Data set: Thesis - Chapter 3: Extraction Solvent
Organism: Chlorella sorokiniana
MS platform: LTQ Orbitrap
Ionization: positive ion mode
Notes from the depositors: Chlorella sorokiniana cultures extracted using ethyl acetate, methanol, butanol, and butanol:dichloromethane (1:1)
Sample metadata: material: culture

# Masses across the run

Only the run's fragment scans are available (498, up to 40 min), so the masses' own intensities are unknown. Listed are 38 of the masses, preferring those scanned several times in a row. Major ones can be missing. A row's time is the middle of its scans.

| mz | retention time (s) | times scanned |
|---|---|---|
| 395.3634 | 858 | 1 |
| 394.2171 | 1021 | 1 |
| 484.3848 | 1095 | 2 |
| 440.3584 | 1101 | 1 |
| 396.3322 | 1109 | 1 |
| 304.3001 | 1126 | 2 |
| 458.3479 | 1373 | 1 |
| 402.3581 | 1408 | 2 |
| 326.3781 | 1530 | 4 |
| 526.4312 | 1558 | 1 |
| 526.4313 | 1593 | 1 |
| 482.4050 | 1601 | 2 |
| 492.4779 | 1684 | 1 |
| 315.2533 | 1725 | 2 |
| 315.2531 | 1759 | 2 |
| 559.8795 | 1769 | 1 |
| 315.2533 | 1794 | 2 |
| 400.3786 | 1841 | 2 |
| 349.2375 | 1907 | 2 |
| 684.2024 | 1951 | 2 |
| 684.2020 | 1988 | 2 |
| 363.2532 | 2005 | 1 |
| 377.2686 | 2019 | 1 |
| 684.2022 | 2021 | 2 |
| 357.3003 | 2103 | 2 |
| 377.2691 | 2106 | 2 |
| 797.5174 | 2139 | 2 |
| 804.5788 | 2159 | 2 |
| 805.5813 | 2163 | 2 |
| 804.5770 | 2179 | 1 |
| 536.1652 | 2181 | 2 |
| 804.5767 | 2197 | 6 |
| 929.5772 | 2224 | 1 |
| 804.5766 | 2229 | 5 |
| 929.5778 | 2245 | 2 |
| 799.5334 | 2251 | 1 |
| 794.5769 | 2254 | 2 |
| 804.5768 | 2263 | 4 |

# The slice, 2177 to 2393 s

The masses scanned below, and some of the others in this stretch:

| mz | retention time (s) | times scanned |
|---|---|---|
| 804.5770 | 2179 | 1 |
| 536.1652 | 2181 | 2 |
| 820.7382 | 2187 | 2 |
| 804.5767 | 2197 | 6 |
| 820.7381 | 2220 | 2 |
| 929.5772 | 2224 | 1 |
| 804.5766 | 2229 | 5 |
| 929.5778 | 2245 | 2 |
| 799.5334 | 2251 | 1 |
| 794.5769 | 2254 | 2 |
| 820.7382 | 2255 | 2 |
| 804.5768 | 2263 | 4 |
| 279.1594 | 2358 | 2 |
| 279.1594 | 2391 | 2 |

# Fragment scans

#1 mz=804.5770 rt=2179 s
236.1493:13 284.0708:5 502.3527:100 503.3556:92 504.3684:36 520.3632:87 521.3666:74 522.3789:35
C50H78NO7+; most likely C50H77NO7 as [M+H]+. No structure assigned.
Fragment ions:
  236.1493 C10H22NO5+
  502.3527 C30H48NO5+
  504.3684 C30H50NO5+
  520.3632 C30H50NO6+
  522.3789 C30H52NO6+

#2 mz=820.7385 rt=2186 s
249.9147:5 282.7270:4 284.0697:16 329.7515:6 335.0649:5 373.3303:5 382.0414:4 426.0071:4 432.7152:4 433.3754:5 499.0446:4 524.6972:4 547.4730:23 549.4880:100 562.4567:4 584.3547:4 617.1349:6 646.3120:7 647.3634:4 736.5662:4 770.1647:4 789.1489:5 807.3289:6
Level 3: TG 48:2 | C51H94O6 | [M+NH4]+.
Fragment ions:
  373.3303 C22H45O4+
  547.4730 C35H63O4+
  549.4880 C35H65O4+

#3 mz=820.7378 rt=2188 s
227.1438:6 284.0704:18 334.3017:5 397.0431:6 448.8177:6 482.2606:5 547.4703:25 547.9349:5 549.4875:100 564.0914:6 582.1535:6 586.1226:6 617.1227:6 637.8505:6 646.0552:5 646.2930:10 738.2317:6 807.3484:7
Level 3: TG 48:2 | C51H94O6 | [M+NH4]+. Only the total of carbons and double bonds is known.
Fragment ions:
  227.1438 C16H19O+
  549.4875 C35H65O4+

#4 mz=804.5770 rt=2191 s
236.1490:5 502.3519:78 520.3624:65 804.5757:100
C50H78NO7+; most likely C50H77NO7 as [M+H]+. No structure assigned.
Fragment ions:
  236.1490 C10H22NO5+
  502.3519 C30H48NO5+
  520.3624 C30H50NO6+
  804.5757 C50H78NO7+ precursor

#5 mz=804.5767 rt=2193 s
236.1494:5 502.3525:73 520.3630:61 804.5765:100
C50H78NO7+; most likely C50H77NO7 as [M+H]+. No structure assigned.
Fragment ions:
  236.1494 C10H22NO5+
  502.3525 C30H48NO5+
  520.3630 C30H50NO6+
  804.5765 C50H78NO7+ precursor

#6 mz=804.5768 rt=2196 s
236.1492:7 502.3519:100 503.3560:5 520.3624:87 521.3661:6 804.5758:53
C50H78NO7+; most likely C50H77NO7 as [M+H]+. No structure assigned.
Fragment ions:
  236.1492 C10H22NO5+
  502.3519 C30H48NO5+
  520.3624 C30H50NO6+
  804.5758 C50H78NO7+ precursor

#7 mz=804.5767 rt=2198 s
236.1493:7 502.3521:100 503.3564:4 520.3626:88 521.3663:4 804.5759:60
C50H78NO7+; most likely C50H77NO7 as [M+H]+. No structure assigned.
Fragment ions:
  236.1493 C10H22NO5+
  502.3521 C30H48NO5+
  520.3626 C30H50NO6+
  804.5759 C50H78NO7+ precursor

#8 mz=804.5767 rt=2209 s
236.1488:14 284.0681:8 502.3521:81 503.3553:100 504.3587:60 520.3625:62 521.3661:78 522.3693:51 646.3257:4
Ion formula C50H78NO7+; adduct and structure open.
Fragment ions:
  236.1488 C10H22NO5+
  502.3521 C30H48NO5+
  504.3587 C34H48O3+•
  520.3625 C30H50NO6+
  522.3693 C34H50O4+•

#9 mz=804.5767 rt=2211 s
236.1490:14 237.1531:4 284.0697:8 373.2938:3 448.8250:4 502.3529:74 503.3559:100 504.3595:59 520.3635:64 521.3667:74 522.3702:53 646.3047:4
Ion formula C50H78NO7+; adduct and structure open.
Fragment ions:
  236.1490 C10H22NO5+
  502.3529 C30H48NO5+
  504.3595 C34H48O3+•
  520.3635 C30H50NO6+
  522.3702 C34H50O4+•

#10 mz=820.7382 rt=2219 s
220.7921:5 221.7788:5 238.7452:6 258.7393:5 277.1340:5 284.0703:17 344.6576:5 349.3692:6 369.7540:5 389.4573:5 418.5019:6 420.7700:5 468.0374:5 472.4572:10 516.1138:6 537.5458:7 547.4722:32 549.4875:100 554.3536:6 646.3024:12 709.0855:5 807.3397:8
triacylglycerol; TG 48:2; C51H94O6; [M+NH4]+.
Fragment ions:
  547.4722 C35H63O4+
  549.4875 C35H65O4+

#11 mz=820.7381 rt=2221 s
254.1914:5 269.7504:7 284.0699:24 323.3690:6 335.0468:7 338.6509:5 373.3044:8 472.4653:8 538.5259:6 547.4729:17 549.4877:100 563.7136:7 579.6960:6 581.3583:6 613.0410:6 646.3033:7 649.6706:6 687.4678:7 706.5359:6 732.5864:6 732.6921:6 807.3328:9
[M+NH4]+ of TG 48:2, C51H94O6 (rule-based lipid annotation).
Fragment ions:
  547.4729 C35H63O4+
  549.4877 C35H65O4+

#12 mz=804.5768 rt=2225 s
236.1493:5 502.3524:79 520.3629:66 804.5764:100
C50H78NO7+; most likely C50H77NO7 as [M+H]+. No structure assigned.
Fragment ions:
  236.1493 C10H22NO5+
  502.3524 C30H48NO5+
  520.3629 C30H50NO6+
  804.5764 C50H78NO7+ precursor

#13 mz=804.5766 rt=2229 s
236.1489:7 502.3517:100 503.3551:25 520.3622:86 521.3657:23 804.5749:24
C50H78NO7+; most likely C50H77NO7 as [M+H]+. No structure assigned.
Fragment ions:
  236.1489 C10H22NO5+
  502.3517 C30H48NO5+
  520.3622 C30H50NO6+
  804.5749 C50H78NO7+ precursor

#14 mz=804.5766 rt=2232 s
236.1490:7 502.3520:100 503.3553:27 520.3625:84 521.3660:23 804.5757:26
C50H78NO7+; most likely C50H77NO7 as [M+H]+. No structure assigned.
Fragment ions:
  236.1490 C10H22NO5+
  502.3520 C30H48NO5+
  520.3625 C30H50NO6+
  804.5757 C50H78NO7+ precursor

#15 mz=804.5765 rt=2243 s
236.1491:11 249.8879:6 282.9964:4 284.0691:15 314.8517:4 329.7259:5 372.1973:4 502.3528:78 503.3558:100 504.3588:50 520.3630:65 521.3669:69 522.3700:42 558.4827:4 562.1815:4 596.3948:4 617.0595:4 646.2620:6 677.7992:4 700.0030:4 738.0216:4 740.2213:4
Ion formula C50H78NO7+; adduct and structure open.
Fragment ions:
  236.1491 C10H22NO5+
  502.3528 C30H48NO5+
  504.3588 C34H48O3+•
  520.3630 C30H50NO6+
  522.3700 C34H50O4+•

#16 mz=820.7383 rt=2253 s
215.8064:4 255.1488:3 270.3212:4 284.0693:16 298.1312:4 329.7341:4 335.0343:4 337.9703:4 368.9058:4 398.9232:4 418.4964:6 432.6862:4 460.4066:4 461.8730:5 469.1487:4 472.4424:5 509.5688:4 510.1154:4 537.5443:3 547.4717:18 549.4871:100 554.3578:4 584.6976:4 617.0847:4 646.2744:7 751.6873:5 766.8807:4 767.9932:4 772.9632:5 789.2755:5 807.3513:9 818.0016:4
triacylglycerol; TG 48:2; C51H94O6; [M+NH4]+.
Fragment ions:
  547.4717 C35H63O4+
  549.4871 C35H65O4+

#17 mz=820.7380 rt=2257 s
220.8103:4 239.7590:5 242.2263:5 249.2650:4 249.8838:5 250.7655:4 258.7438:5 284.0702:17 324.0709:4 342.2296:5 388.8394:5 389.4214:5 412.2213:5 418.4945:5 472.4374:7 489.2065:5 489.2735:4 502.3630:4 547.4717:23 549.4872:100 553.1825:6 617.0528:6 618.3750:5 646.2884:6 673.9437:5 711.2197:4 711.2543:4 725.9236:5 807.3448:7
triacylglycerol; TG 48:2; C51H94O6; [M+NH4]+.
Fragment ions:
  472.4374 C28H58NO4+
  547.4717 C35H63O4+
  549.4872 C35H65O4+

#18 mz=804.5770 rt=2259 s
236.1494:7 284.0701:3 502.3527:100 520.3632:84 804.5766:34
C50H78NO7+; most likely C50H77NO7 as [M+H]+. No structure assigned. This scan alone may not settle the call.
Fragment ions:
  236.1494 C10H22NO5+
  502.3527 C30H48NO5+
  520.3632 C30H50NO6+
  804.5766 C50H78NO7+ precursor

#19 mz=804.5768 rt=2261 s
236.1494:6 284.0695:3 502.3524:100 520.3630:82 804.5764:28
C50H78NO7+; most likely C50H77NO7 as [M+H]+. No structure assigned.
Fragment ions:
  236.1494 C10H22NO5+
  502.3524 C30H48NO5+
  520.3630 C30H50NO6+
  804.5764 C50H78NO7+ precursor

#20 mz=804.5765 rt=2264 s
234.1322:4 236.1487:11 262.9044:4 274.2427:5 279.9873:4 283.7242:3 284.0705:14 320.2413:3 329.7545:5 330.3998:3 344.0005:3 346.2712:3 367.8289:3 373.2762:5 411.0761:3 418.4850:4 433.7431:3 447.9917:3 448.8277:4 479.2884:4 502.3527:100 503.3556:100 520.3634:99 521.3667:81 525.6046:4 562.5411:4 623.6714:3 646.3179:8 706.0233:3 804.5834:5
Ion formula probably C50H78NO7+. This scan alone may not settle the call.
Fragment ions:
  236.1487 C10H22NO5+
  502.3527 C30H48NO5+
  520.3634 C30H50NO6+
  804.5834 C50H78NO7+ precursor

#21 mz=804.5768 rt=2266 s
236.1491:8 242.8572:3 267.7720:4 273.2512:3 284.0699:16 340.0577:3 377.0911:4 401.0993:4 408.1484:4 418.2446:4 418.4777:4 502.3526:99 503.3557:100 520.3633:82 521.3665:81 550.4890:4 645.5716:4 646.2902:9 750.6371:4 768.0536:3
Ion formula probably C50H78NO7+. This scan alone may not settle the call.
Fragment ions:
  236.1491 C10H22NO5+
  502.3526 C30H48NO5+
  520.3633 C30H50NO6+

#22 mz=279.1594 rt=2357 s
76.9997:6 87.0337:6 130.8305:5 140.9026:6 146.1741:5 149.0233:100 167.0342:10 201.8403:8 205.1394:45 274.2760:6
C16H23O4+; most likely C16H22O4 as [M+H]+. No structure assigned. This scan alone may not settle the call.
Fragment ions:
  167.0342 C8H7O4+

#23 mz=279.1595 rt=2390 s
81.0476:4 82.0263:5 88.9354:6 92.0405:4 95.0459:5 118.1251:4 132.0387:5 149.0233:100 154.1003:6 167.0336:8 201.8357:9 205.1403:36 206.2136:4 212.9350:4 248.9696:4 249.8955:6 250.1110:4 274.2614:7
C16H23O4+; most likely C16H22O4 as [M+H]+. No structure assigned. This scan alone may not settle the call.
Fragment ions:
  167.0336 C8H7O4+

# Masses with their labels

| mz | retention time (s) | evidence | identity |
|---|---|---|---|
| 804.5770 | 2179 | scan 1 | probably C50H77NO7 [M+H]+ |
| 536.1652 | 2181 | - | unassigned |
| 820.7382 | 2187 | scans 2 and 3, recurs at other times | TG 48:2, C51H94O6 [M+NH4]+ (perhaps background, or a peak's tail) |
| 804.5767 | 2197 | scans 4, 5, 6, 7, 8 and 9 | probably C50H77NO7 [M+H]+ |
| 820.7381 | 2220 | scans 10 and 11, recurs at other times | TG 48:2, C51H94O6 [M+NH4]+ (perhaps background, or a peak's tail) |
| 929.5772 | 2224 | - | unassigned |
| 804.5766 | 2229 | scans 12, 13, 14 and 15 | probably C50H77NO7 [M+H]+ |
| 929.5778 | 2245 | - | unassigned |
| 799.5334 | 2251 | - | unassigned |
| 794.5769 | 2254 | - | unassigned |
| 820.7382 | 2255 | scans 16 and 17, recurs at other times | TG 48:2, C51H94O6 [M+NH4]+ (perhaps background, or a peak's tail) |
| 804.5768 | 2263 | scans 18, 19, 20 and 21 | probably C50H77NO7 [M+H]+ |
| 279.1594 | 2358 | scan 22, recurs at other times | probably C16H22O4 [M+H]+ (perhaps background, or a peak's tail) |
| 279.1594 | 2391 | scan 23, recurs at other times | probably C16H22O4 [M+H]+ (perhaps background, or a peak's tail) |